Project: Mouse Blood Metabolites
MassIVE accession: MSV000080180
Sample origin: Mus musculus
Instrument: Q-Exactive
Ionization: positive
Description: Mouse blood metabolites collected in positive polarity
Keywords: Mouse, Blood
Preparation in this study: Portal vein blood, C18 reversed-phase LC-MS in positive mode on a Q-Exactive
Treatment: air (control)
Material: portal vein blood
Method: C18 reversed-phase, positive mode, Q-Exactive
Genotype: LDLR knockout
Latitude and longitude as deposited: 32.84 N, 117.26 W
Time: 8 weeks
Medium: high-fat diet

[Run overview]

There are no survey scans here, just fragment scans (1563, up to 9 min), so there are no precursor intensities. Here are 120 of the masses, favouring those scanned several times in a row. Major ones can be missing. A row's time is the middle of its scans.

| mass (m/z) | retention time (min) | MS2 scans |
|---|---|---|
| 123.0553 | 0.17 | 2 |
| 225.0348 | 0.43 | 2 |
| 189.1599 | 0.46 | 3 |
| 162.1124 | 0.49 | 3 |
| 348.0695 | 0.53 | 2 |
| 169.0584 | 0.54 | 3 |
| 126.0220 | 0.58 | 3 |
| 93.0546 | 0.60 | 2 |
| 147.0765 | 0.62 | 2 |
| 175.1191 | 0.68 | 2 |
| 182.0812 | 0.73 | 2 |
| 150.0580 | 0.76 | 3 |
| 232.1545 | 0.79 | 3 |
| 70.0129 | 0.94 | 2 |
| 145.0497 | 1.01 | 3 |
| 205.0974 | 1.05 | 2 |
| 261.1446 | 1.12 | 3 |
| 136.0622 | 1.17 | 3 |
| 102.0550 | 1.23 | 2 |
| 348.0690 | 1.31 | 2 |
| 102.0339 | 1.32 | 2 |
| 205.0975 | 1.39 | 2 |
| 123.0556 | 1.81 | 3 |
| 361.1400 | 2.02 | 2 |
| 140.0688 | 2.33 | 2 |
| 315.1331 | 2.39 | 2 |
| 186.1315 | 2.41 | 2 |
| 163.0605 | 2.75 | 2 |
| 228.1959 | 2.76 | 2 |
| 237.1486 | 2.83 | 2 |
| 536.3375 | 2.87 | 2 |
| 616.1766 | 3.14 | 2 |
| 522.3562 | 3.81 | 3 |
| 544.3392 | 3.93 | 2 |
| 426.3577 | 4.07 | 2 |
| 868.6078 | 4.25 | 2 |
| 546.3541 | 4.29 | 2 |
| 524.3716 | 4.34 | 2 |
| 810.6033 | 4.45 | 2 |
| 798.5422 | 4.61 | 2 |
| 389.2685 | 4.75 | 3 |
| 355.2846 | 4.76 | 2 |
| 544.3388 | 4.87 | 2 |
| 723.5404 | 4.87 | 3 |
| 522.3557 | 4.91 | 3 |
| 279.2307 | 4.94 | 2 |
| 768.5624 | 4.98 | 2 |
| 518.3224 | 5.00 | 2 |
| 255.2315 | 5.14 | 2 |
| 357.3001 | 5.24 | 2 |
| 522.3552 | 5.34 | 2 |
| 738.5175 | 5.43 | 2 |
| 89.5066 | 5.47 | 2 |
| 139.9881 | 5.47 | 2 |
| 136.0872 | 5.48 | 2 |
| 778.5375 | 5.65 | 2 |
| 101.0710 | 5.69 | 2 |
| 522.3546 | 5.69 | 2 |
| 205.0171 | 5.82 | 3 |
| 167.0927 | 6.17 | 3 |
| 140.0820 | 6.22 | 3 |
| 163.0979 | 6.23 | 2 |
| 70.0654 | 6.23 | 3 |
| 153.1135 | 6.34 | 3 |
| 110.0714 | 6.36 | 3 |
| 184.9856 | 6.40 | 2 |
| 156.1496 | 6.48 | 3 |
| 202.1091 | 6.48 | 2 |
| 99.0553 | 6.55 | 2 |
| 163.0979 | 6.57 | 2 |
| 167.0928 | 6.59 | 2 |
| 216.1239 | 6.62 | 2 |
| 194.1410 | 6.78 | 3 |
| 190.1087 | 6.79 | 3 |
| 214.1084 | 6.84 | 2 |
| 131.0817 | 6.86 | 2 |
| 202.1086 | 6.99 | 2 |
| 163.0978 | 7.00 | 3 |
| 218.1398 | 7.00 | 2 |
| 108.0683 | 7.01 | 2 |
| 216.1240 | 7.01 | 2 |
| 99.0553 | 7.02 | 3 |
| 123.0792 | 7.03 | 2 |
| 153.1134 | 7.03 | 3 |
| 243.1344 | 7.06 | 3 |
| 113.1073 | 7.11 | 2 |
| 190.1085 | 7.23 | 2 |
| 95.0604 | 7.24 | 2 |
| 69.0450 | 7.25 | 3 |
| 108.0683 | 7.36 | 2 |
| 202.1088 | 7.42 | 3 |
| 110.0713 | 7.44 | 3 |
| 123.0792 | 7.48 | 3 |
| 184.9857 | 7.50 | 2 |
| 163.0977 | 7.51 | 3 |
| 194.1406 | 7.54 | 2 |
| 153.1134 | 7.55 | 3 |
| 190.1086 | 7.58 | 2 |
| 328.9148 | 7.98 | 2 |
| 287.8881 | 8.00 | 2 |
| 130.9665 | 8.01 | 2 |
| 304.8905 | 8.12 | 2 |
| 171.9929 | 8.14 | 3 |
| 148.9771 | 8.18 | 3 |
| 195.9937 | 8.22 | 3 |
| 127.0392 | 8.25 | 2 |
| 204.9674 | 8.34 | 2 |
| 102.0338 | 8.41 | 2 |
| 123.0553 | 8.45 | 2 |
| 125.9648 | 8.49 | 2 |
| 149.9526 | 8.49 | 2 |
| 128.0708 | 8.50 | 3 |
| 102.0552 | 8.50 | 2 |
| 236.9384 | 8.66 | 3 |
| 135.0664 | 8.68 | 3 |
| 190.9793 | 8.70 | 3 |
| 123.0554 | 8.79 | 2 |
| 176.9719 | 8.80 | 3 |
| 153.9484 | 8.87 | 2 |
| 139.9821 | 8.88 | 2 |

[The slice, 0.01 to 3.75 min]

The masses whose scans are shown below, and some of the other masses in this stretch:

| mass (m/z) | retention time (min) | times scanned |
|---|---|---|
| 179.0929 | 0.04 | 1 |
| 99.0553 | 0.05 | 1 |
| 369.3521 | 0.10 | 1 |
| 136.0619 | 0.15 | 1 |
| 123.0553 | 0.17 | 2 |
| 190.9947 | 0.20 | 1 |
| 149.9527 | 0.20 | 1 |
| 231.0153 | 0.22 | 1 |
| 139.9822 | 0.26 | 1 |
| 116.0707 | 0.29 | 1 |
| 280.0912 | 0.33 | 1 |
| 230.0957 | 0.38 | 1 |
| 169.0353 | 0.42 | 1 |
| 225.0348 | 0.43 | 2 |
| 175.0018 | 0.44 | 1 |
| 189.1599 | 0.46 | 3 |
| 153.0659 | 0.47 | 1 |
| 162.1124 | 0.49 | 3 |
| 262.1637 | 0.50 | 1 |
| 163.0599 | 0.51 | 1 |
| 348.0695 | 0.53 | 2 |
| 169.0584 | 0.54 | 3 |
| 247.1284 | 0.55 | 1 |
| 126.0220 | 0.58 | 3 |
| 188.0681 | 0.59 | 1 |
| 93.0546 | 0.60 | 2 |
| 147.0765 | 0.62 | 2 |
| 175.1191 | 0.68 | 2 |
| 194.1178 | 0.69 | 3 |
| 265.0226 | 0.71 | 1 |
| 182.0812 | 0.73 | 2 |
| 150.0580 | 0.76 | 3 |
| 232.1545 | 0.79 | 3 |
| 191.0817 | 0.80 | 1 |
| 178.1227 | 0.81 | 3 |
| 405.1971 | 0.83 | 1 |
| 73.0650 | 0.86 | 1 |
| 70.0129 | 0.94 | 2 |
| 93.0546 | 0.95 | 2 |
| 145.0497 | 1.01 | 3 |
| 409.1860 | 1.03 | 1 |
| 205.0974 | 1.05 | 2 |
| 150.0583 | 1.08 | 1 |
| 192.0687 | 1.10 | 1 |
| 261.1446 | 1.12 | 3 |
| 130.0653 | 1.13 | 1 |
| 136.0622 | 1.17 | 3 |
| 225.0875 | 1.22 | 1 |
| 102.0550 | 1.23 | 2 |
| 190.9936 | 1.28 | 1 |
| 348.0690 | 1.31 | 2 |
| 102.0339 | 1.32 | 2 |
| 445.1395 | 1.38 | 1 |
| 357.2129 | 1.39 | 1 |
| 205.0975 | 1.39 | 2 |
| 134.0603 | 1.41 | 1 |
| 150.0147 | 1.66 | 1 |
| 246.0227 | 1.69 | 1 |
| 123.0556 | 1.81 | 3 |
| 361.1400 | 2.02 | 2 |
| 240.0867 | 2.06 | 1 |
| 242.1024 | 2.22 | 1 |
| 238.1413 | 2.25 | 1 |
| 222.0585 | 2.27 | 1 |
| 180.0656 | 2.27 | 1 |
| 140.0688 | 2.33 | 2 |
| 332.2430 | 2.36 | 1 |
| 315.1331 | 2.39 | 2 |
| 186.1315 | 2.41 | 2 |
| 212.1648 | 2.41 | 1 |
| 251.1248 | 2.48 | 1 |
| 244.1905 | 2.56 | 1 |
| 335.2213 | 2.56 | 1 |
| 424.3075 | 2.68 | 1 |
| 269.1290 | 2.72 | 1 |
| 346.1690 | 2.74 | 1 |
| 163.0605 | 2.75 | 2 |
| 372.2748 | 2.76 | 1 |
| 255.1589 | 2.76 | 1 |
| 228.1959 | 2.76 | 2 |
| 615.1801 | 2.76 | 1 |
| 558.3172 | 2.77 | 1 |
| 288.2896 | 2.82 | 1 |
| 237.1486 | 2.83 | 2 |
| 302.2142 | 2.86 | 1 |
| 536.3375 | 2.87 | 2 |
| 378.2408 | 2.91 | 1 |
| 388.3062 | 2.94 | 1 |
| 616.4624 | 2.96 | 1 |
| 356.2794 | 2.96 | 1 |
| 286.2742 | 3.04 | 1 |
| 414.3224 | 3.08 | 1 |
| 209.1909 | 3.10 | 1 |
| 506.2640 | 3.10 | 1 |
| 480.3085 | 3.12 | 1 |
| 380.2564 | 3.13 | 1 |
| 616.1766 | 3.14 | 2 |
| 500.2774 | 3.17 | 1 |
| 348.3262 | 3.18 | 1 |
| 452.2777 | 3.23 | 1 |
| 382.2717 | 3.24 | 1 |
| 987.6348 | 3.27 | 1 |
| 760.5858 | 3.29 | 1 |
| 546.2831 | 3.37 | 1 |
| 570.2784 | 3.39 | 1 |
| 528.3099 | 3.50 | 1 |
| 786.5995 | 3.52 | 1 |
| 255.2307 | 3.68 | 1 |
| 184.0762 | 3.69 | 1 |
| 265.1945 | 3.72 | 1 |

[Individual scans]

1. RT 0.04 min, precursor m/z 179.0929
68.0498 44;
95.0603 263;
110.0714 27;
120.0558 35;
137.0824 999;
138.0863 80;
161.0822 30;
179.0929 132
Assigned ions: 137.0824 C6H9N4+, 95.0603 C5H7N2+, 68.0498 C4H6N+. Composition C8H11N4O+; not identified further.

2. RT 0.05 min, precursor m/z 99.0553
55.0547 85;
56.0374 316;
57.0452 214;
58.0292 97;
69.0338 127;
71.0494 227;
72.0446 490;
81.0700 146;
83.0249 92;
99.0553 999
Assigned product ions: 83.0249 C3H3N2O+, 72.0446 C3H6NO+, 58.0292 C2H4NO+, 57.0452 C2H5N2+. Likely formula C4H6N2O ([M+H]+, ion C4H7N2O+).

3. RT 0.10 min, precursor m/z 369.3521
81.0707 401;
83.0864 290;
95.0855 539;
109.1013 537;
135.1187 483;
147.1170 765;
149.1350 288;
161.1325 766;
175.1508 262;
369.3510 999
Assigned product ions: 161.1325 C12H17+, 147.1170 C11H15+, 109.1013 C8H13+, 95.0855 C7H11+. Composition C27H45+; not identified further. Class: Steroids and steroid derivatives.

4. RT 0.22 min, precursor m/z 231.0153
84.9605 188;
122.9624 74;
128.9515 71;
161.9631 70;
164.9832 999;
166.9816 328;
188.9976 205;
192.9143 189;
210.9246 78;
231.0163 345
Reads as inorganic or metal-containing ion.

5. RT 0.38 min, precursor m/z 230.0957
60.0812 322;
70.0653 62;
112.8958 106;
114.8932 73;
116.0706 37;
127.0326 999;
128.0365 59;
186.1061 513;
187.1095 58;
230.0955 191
Assigned product ions: 186.1061 C8H16N3S+, 127.0326 C5H7N2S+, 60.0812 C3H10N+. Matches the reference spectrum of Ergothioneine. Formula C9H15N3O2S, ion [M+H]+, structure C[N+](C)(C)C(Cc1c[nH]c(=S)[nH]1)C(=O)[O-]. (Organic acids and derivatives / Carboxylic acids and derivatives)

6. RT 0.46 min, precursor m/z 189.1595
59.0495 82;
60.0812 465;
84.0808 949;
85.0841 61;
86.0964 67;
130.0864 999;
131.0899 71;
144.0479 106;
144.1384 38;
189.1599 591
Losses: C3H9N (trimethylamine) to 130.0864. Diagnostic: 60.0812 protonated trimethylamine. Level 2: Nepsilon,nepsilon,nepsilon-trimethyllysine | C9H20N2O2 | [M+H]+ | [O-]C(=O)C(N)CCCC[N+](C)(C)C. Class: Organic acids and derivatives / Carboxylic acids and derivatives.

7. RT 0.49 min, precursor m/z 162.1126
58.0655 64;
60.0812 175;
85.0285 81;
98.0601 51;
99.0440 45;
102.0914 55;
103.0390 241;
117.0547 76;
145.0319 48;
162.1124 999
Fragment formulas: 117.0547 C5H9O3+, 103.0390 C4H7O3+, 85.0285 C4H5O2+, 60.0812 C3H10N+. Composition C7H16NO3+; not identified further.

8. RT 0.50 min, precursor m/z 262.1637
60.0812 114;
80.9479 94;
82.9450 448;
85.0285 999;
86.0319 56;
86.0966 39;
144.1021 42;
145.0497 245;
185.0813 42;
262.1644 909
Assigned ions: 145.0497 C6H9O4+, 85.0285 C4H5O2+, 60.0812 C3H10N+. Lipid: CAR 5:0;O (C12H23NO5, [M+H]+).

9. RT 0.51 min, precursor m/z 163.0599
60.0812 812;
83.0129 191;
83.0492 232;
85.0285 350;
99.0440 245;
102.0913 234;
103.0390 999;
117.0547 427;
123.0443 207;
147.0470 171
Fragments: 117.0547 C5H9O3+, 103.0390 C4H7O3+, 85.0285 C4H5O2+. Composition C6H11O5+; not identified further.

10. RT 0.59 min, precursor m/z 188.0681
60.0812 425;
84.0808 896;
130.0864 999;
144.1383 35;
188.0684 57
Composition C9H11NNaO2+; not identified further. This ion alone may not settle the call.

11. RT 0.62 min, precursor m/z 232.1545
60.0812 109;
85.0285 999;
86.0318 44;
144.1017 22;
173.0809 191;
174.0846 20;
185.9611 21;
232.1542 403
The precursor loses C3H9N (trimethylamine) to 173.0809, C4H8O2 (C4H8O2) to 144.1017. Diagnostic: 85.0285 acylcarnitine marker, 60.0812 protonated trimethylamine. [M+H]+ of CAR 4:0, C11H21NO4; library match, given at the level the spectrum supports. Branching and the place of the chain on the backbone are not determined.

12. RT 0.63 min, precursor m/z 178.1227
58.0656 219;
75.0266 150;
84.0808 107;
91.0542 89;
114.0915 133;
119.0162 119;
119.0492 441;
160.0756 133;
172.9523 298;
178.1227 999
Fragment formulas: 119.0492 C8H7O+, 114.0915 C6H12NO+, 84.0808 C5H10N+, 58.0656 C3H8N+. Composition C11H16NO+; not identified further.
Chance of each structure for C11H16NO [M]+: (2-formylphenyl)methyl-trimethylazanium, C[N+](C)(C)Cc1ccccc1C=O: 28%; (3-formylphenyl)methyl-trimethylazanium, C[N+](C)(C)Cc1cccc(C=O)c1: 22%; trimethyl(phenacyl)azanium, C[N+](C)(C)CC(=O)c1ccccc1: 10%; something else: 40%

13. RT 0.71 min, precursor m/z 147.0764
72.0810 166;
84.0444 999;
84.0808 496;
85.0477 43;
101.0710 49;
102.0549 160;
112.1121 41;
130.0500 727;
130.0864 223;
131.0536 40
C5H10N2O3, seen as [M+H]+; assigned to Glutamine, NC(=O)CCC(N)C(=O)O. Class: Carboxylic acids and derivatives.
Chance of each structure for C5H10N2O3 [M+H]+: Glutamine, NC(=O)CCC(N)C(=O)O: 92%; something else: 8%

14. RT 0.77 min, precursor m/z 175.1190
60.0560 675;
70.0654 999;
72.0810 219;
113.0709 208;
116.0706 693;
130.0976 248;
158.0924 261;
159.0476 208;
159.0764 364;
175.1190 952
Losses: H3N (ammonia) to 158.0924. [M+H]+ of C6H14N4O2. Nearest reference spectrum Arginine, N=C(N)NCCCC(N)C(=O)O; the fit is partial, so an isomer is as likely.

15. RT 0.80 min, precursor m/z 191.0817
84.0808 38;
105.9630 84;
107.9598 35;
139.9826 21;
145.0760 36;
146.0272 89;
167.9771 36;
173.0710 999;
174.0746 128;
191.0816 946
Likely formula C10H10N2O2 ([M+H]+, ion C10H11N2O2+).
Chance of each structure for C10H10N2O2 [M+H]+: Procodazole, O=C(O)CCc1nc2ccccc2[nH]1: 25%; 2-[(1S)-1-hydroxyethyl]-1H-quinazolin-4-one, CC(O)c1nc(O)c2ccccc2n1: 3%; something else: 72%

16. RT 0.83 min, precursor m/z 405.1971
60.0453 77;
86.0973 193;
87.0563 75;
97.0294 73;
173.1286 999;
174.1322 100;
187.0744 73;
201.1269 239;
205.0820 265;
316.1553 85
Assigned ions: 205.0820 C7H13N2O5+, 201.1269 C14H17O+, 173.1286 C8H17N2O2+. Likely formula C16H28N4O8 ([M+H]+, ion C16H29N4O8+). Class: Polypeptides.
Chance of each structure for C16H28N4O8 [M+H]+: CC(C)CC(NC(=O)C(N)CO)C(=O)NC(CC(=O)O)C(=O)NC(C)C(=O)O (in silico): 17%; something else: 83%

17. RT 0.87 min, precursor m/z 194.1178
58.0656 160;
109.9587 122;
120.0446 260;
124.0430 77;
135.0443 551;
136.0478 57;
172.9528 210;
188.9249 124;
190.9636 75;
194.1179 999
Composition C11H16NO2+; not identified further.

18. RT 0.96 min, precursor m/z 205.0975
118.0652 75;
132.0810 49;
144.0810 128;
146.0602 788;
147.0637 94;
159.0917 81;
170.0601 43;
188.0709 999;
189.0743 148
Neutral losses: H3N (ammonia) to 188.0709, CH2O2 (formic acid (or H2O + CO)) to 159.0917. Diagnostic: 159.0917 tryptophan immonium. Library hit: Tryptophan; C11H12N2O2; [M+H]+; c12ccccc1[nH]cc2CC(N)C(=O)O. Alternative with the same formula: O=C(O)CNCc1c[nH]c2ccccc12.

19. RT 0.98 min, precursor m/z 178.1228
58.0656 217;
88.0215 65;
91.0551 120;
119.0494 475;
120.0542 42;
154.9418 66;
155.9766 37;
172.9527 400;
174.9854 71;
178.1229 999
Assigned ions: 119.0494 C8H7O+, 91.0551 C7H7+, 58.0656 C3H8N+. Composition C11H16NO+; not identified further.
Chance of each structure for C11H16NO [M]+: (2-formylphenyl)methyl-trimethylazanium, C[N+](C)(C)Cc1ccccc1C=O: 28%; (3-formylphenyl)methyl-trimethylazanium, C[N+](C)(C)Cc1cccc(C=O)c1: 22%; trimethyl(phenacyl)azanium, C[N+](C)(C)CC(=O)c1ccccc1: 10%; something else: 40%

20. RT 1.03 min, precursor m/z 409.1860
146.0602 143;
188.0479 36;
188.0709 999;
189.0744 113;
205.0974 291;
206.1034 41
Appears at about the same time as scan 18, and the two masses fit one molecule, C11H12N2O2, as [M+H]+ there and [2M+H]+ here. The ion is then C22H25N4O4+.

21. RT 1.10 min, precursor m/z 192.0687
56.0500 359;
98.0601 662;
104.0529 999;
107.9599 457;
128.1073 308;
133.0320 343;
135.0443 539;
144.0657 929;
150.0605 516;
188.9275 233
Assigned ions: 144.0657 C6H10NO3+, 133.0320 C5H9O2S+, 128.1073 C7H14NO+, 104.0529 C4H10NS+, 98.0601 C5H8NO+, 56.0500 C3H6N+. Formula C7H13NO3S, ion [M+H]+. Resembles N-acetyl-dl-methionine (CSCCC(NC(C)=O)C(=O)O) but not peak for peak; possibly an isomer.

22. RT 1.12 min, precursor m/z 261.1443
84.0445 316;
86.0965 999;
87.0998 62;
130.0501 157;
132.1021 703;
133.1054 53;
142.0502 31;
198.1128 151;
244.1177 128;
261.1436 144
Characteristic ions: 86.0965 leucine/isoleucine immonium. [M+H]+ of gamma-Glutamylleucine (C11H20N2O5); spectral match. CC(C)CC(N=C(O)CCC(N)C(=O)O)C(=O)O Isomers are not excluded. Compound class: Organic acids and derivatives / Carboxylic acids and derivatives.

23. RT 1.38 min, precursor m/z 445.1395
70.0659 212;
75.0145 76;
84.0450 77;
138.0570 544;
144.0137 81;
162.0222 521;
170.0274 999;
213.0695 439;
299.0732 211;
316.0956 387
Neutral losses: C5H7NO3 to 316.0956. Likely formula C17H24N4O8S ([M+H]+, ion C17H25N4O8S+). Class: Carboxylic acids and derivatives. This scan alone may not settle the call.
Chance of each structure for C17H24N4O8S [M+H]+: NC(CCC(=O)NC(CSCCCN1C(=O)C=CC1=O)C(=O)NCC(=O)O)C(=O)O (in silico): 14%; CC1=CC(=O)N(CCSCC(NC(=O)CCC(N)C(=O)O)C(=O)NCC(=O)O)C1=O (in silico): 3%; something else: 83%

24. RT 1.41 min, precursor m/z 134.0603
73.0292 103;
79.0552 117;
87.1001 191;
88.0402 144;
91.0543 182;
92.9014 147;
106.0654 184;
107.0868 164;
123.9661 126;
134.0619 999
Neutral losses: CO to 106.0654, HNCO to 91.0543. Small ions: 106.0654 C7H8N+, 91.0543 C7H7+, 79.0552 C6H7+. Formula: undetermined. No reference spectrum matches.

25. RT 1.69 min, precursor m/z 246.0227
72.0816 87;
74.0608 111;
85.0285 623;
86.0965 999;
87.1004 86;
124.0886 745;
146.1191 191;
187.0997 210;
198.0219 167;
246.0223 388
Likely formula C7H13NO3S2 ([M+Na]+, ion C7H13NNaO3S2+). Class: Carboxylic acids and derivatives. This ion alone may not settle the call.

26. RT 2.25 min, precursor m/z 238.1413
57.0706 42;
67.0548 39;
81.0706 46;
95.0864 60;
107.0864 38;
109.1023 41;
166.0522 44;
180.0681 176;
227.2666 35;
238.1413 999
Composition C11H21NNaO3+; not identified further. This ion alone may not settle the call.

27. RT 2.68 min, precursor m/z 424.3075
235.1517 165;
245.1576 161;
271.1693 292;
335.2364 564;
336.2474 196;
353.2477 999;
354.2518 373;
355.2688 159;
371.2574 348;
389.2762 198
Fragment formulas: 371.2574 C24H35O3+, 353.2477 C24H33O2+, 335.2364 C24H31O+. Tentatively 7-Ketodeoxycholic acid, CC(CCC(=O)O)C1CCC2C3C(=O)CC4CC(O)CCC4(C)C3CC(O)C12C (C24H38O5, [M+NH4]+). Class: Steroids and steroid derivatives.
Chance of each structure for C24H38O5 [M+NH4]+: 7-Ketodeoxycholic acid, CC(CCC(=O)O)C1CCC2C3C(=O)CC4CC(O)CCC4(C)C3CC(O)C12C: 65%; something else: 35%

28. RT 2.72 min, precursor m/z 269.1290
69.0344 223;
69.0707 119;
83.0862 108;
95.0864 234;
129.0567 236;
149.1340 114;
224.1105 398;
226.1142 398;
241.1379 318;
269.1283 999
Composition C16H17N2O2+; not identified further. This scan alone may not settle the call.

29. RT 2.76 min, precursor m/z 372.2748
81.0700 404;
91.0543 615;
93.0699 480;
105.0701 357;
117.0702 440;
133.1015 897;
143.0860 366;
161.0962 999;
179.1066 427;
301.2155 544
Peaks explained: 301.2155 C20H29O2+, 161.0962 C11H13O+, 133.1015 C10H13+, 117.0702 C9H9+, 93.0699 C7H9+, 91.0543 C7H7+. Likely formula C20H34O5 ([M+NH4]+, ion C20H38NO5+).

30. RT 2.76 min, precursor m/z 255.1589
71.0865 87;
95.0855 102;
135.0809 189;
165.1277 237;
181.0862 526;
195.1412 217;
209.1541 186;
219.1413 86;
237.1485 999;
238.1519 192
Assigned product ions: 237.1485 C14H21O3+, 181.0862 C10H13O3+, 165.1277 C11H17O+. Composition C14H23O4+; not identified further.

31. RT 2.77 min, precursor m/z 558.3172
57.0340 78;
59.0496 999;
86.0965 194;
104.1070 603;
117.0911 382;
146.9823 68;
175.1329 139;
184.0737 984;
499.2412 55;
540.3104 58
Composition C26H50NNaO8P+; not identified further. Class: Glycerophospholipids. This ion alone may not settle the call.

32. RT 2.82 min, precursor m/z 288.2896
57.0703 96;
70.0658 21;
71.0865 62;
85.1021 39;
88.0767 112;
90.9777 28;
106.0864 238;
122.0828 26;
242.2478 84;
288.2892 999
Peaks explained: 242.2478 C15H32NO+, 85.1021 C6H13+, 71.0865 C5H11+, 57.0703 C4H9+. Composition C17H38NO2+; not identified further.

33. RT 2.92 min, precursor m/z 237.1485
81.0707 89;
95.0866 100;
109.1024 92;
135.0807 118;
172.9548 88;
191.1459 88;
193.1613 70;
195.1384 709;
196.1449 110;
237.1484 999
Assigned ions: 195.1384 C12H19O2+, 135.0807 C9H11O+. Composition C14H21O3+; not identified further.

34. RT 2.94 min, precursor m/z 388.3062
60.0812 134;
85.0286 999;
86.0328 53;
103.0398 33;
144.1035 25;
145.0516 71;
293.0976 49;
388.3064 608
Assigned ions: 85.0286 C4H5O2+, 60.0812 C3H10N+. CAR 14:0;O, C21H41NO5, [M+H]+; acylcarnitine by its class-specific fragments.

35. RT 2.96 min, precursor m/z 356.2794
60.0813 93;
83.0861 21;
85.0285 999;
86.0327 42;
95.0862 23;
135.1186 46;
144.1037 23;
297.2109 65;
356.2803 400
Fragments: 85.0285 C4H5O2+, 60.0813 C3H10N+. Composition C20H38NO4+; not identified further. Class: Fatty Acyls.

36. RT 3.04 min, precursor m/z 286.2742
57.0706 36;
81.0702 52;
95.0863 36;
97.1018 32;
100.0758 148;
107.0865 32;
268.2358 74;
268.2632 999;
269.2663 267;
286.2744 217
Assigned product ions: 268.2632 C17H34NO+, 97.1018 C7H13+. Level 3: related to the [M+H]+ ion of 1-desoxymethylsphinganine (m17:0), CCCCCCCCCCCCCCCC(O)CN, with +O -H2 (+13.9793 Da). So [M+H]+ of C17H35NO2. Reads as CH2 oxidized to a carbonyl. The link is tentative.

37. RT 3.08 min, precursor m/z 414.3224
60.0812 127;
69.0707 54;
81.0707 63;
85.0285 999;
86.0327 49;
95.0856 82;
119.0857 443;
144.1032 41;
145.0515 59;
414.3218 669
Assigned product ions: 119.0857 C9H11+, 95.0856 C7H11+, 85.0285 C4H5O2+, 81.0707 C6H9+, 69.0707 C5H9+, 60.0812 C3H10N+. Fragments are those of a acylcarnitine. Mass fits CAR 16:1;O, C23H43NO5, as [M+H]+.

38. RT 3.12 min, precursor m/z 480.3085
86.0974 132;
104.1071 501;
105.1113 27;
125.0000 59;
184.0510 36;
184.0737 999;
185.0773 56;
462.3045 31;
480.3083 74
Fragments: 184.0737 C5H15NO4P+, 104.1071 C5H14NO+. [M+H]+ of LPC 15:1, C23H46NO7P (rule-based lipid annotation). Double-bond position and branching are not determined.

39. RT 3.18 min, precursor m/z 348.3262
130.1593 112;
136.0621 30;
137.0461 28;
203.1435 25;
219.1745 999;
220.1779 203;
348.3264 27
Assigned product ions: 219.1745 C15H23O+, 130.1593 C8H20N+. Composition C23H42NO+; not identified further. Class: Benzene and substituted derivatives.

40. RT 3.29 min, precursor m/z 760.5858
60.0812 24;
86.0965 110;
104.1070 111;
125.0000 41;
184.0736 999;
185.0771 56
Fragments: 184.0736 C5H15NO4P+, 125.0000 C2H6O4P+, 104.1070 C5H14NO+, 86.0965 C5H12N+. Fragments are those of a phosphatidylcholine. Mass fits PC 34:1, C42H82NO8P, as [M+H]+.

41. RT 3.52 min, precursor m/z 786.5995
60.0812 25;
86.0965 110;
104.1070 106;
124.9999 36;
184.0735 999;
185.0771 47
Fragments: 184.0735 C5H15NO4P+, 86.0965 C5H12N+. Level 3: PC 36:2 | C44H84NO8P | [M+H]+. Only the total of carbons and double bonds is known.

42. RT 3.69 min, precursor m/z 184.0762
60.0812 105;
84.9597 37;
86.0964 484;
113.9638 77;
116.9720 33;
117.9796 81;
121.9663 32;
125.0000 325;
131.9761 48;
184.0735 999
Assigned product ions: 125.0000 C2H6O4P+, 86.0964 C5H12N+, 60.0812 C3H10N+. Composition C5H15NO4P+; not identified further. May be an in-source fragment.

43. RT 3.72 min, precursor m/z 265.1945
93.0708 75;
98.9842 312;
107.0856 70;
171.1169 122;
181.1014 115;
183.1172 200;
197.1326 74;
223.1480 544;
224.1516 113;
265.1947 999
Assigned ions: 223.1480 C17H19+, 183.1172 C14H15+. Composition C20H25+; not identified further.

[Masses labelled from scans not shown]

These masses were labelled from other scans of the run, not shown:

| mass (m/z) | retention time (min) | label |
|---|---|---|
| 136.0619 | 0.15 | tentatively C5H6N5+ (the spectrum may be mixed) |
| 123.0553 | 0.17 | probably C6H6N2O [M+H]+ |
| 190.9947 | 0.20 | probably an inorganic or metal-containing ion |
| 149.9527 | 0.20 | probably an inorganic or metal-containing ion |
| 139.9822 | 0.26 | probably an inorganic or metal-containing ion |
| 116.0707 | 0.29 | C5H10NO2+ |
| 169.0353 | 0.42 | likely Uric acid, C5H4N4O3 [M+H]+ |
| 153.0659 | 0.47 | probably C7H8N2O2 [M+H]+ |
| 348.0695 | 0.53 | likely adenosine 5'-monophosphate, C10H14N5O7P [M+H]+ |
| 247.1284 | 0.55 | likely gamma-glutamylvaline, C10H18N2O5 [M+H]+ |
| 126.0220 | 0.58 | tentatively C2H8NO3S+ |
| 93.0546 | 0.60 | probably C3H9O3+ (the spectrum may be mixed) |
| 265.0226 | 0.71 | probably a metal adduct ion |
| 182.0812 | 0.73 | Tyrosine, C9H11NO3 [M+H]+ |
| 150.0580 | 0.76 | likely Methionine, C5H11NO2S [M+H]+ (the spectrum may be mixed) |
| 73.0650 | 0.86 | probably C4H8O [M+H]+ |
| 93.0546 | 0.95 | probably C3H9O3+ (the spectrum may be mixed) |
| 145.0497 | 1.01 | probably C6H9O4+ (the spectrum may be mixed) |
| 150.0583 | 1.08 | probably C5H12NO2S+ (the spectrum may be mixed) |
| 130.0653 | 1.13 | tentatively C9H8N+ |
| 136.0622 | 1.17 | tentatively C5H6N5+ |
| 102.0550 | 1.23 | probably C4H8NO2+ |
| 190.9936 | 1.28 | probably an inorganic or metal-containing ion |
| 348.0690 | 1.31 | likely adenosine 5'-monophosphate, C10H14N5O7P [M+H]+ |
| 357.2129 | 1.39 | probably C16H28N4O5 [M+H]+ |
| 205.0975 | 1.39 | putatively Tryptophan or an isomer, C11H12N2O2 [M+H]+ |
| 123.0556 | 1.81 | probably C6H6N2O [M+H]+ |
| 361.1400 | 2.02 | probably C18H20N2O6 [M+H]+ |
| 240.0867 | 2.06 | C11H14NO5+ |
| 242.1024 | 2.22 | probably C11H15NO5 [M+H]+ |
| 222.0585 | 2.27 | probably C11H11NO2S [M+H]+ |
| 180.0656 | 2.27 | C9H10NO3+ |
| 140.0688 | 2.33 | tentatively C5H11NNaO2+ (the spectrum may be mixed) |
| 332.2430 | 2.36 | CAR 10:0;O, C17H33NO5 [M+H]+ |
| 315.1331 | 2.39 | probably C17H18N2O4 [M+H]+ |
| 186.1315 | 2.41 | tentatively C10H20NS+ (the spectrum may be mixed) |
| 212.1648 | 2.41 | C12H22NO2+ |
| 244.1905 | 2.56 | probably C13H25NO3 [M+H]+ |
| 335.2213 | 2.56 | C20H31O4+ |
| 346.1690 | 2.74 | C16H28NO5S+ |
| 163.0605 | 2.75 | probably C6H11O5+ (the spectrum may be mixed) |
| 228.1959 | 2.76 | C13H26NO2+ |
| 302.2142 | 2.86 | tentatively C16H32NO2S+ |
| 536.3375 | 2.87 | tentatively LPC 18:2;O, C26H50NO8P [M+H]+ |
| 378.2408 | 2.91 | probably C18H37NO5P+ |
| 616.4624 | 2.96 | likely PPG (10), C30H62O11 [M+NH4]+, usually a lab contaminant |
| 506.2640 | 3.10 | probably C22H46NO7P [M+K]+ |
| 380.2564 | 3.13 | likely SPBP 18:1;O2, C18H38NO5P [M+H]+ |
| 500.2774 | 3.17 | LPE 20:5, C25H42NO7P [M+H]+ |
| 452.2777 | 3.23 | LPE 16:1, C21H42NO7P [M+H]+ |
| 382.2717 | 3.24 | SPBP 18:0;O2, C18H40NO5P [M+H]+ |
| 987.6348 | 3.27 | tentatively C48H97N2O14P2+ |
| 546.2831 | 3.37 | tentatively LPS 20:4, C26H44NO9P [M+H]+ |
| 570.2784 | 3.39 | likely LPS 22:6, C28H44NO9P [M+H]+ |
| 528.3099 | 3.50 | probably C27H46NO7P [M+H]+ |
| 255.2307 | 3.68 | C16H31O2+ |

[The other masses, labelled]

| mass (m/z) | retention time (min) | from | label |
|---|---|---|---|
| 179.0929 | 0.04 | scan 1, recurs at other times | C8H11N4O+ (perhaps background, or a peak's tail) |
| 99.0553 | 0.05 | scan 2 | probably C4H6N2O [M+H]+ |
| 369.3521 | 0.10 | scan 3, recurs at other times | C27H45+ (perhaps background, or a peak's tail) |
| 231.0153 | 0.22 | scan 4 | probably an inorganic or metal-containing ion |
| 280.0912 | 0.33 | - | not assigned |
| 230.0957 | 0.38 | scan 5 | putatively Ergothioneine, C9H15N3O2S [M+H]+ |
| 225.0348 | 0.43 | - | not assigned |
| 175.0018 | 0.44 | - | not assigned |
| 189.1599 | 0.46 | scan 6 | putatively Nepsilon,nepsilon,nepsilon-trimethyllysine, C9H20N2O2 [M+H]+ |
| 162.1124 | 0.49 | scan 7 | C7H16NO3+ |
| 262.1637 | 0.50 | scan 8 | CAR 5:0;O, C12H23NO5 [M+H]+ |
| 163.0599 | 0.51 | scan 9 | C6H11O5+ |
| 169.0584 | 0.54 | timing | probably [M+Na]+ of the molecule that gives 147.0765 (Glutamine) |
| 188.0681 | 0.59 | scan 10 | probably C9H11NNaO2+ |
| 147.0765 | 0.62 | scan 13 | Glutamine, C5H10N2O3 [M+H]+ |
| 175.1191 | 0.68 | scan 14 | tentatively Arginine or an isomer, C6H14N4O2 [M+H]+ |
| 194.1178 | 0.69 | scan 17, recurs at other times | C11H16NO2+ (perhaps background, or a peak's tail) |
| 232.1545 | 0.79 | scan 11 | putatively CAR 4:0, C11H21NO4 [M+H]+ |
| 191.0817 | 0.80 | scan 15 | probably C10H10N2O2 [M+H]+ |
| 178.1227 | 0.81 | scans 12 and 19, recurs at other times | C11H16NO+ (perhaps background, or a peak's tail) |
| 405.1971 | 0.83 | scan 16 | probably C16H28N4O8 [M+H]+ |
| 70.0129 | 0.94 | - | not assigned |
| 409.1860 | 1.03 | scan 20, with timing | probably [2M+H]+ of the molecule that gives 205.0974 (putatively Tryptophan or an isomer) |
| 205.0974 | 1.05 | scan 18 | putatively Tryptophan or an isomer, C11H12N2O2 [M+H]+ |
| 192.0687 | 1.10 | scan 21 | tentatively N-acetyl-dl-methionine or an isomer, C7H13NO3S [M+H]+ |
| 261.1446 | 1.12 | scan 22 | putatively gamma-Glutamylleucine or an isomer, C11H20N2O5 [M+H]+ |
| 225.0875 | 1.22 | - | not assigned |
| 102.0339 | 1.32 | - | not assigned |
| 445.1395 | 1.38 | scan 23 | probably C17H24N4O8S [M+H]+ |
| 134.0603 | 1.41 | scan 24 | not assigned |
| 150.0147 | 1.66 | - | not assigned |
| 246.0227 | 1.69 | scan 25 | probably C7H13NO3S2 [M+Na]+ |
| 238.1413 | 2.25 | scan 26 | probably C11H21NNaO3+ |
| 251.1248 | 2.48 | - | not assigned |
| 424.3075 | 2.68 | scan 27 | tentatively 7-Ketodeoxycholic acid, C24H38O5 [M+NH4]+ |
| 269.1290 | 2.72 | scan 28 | probably C16H17N2O2+ |
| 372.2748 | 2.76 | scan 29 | probably C20H34O5 [M+NH4]+ |
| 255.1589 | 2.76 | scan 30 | C14H23O4+ |
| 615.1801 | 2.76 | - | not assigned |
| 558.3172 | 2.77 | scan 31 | probably C26H50NNaO8P+ |
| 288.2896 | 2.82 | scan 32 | C17H38NO2+ |
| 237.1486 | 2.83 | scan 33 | C14H21O3+ |
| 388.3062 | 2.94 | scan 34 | CAR 14:0;O, C21H41NO5 [M+H]+ |
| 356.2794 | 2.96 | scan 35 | C20H38NO4+ |
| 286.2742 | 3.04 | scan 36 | probably C17H35NO2 [M+H]+ |
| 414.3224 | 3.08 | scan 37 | CAR 16:1;O, C23H43NO5 [M+H]+ |
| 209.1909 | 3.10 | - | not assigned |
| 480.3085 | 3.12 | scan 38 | LPC 15:1, C23H46NO7P [M+H]+ |
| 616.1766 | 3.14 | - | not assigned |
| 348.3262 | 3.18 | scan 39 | C23H42NO+ |
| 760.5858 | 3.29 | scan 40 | PC 34:1, C42H82NO8P [M+H]+ |
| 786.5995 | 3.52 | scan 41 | PC 36:2, C44H84NO8P [M+H]+ |
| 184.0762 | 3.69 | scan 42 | C5H15NO4P+ |
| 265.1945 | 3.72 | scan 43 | C20H25+ |

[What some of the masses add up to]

- At 0.62 min, 2 masses probably come from one molecule, Glutamine (C5H10N2O3): 147.0765 [M+H]+ and 169.0584 [M+Na]+.
- At 1.05 min, 2 masses probably come from one molecule, putatively Tryptophan or an isomer (C11H12N2O2): 205.0974 [M+H]+ and 409.1860 [2M+H]+.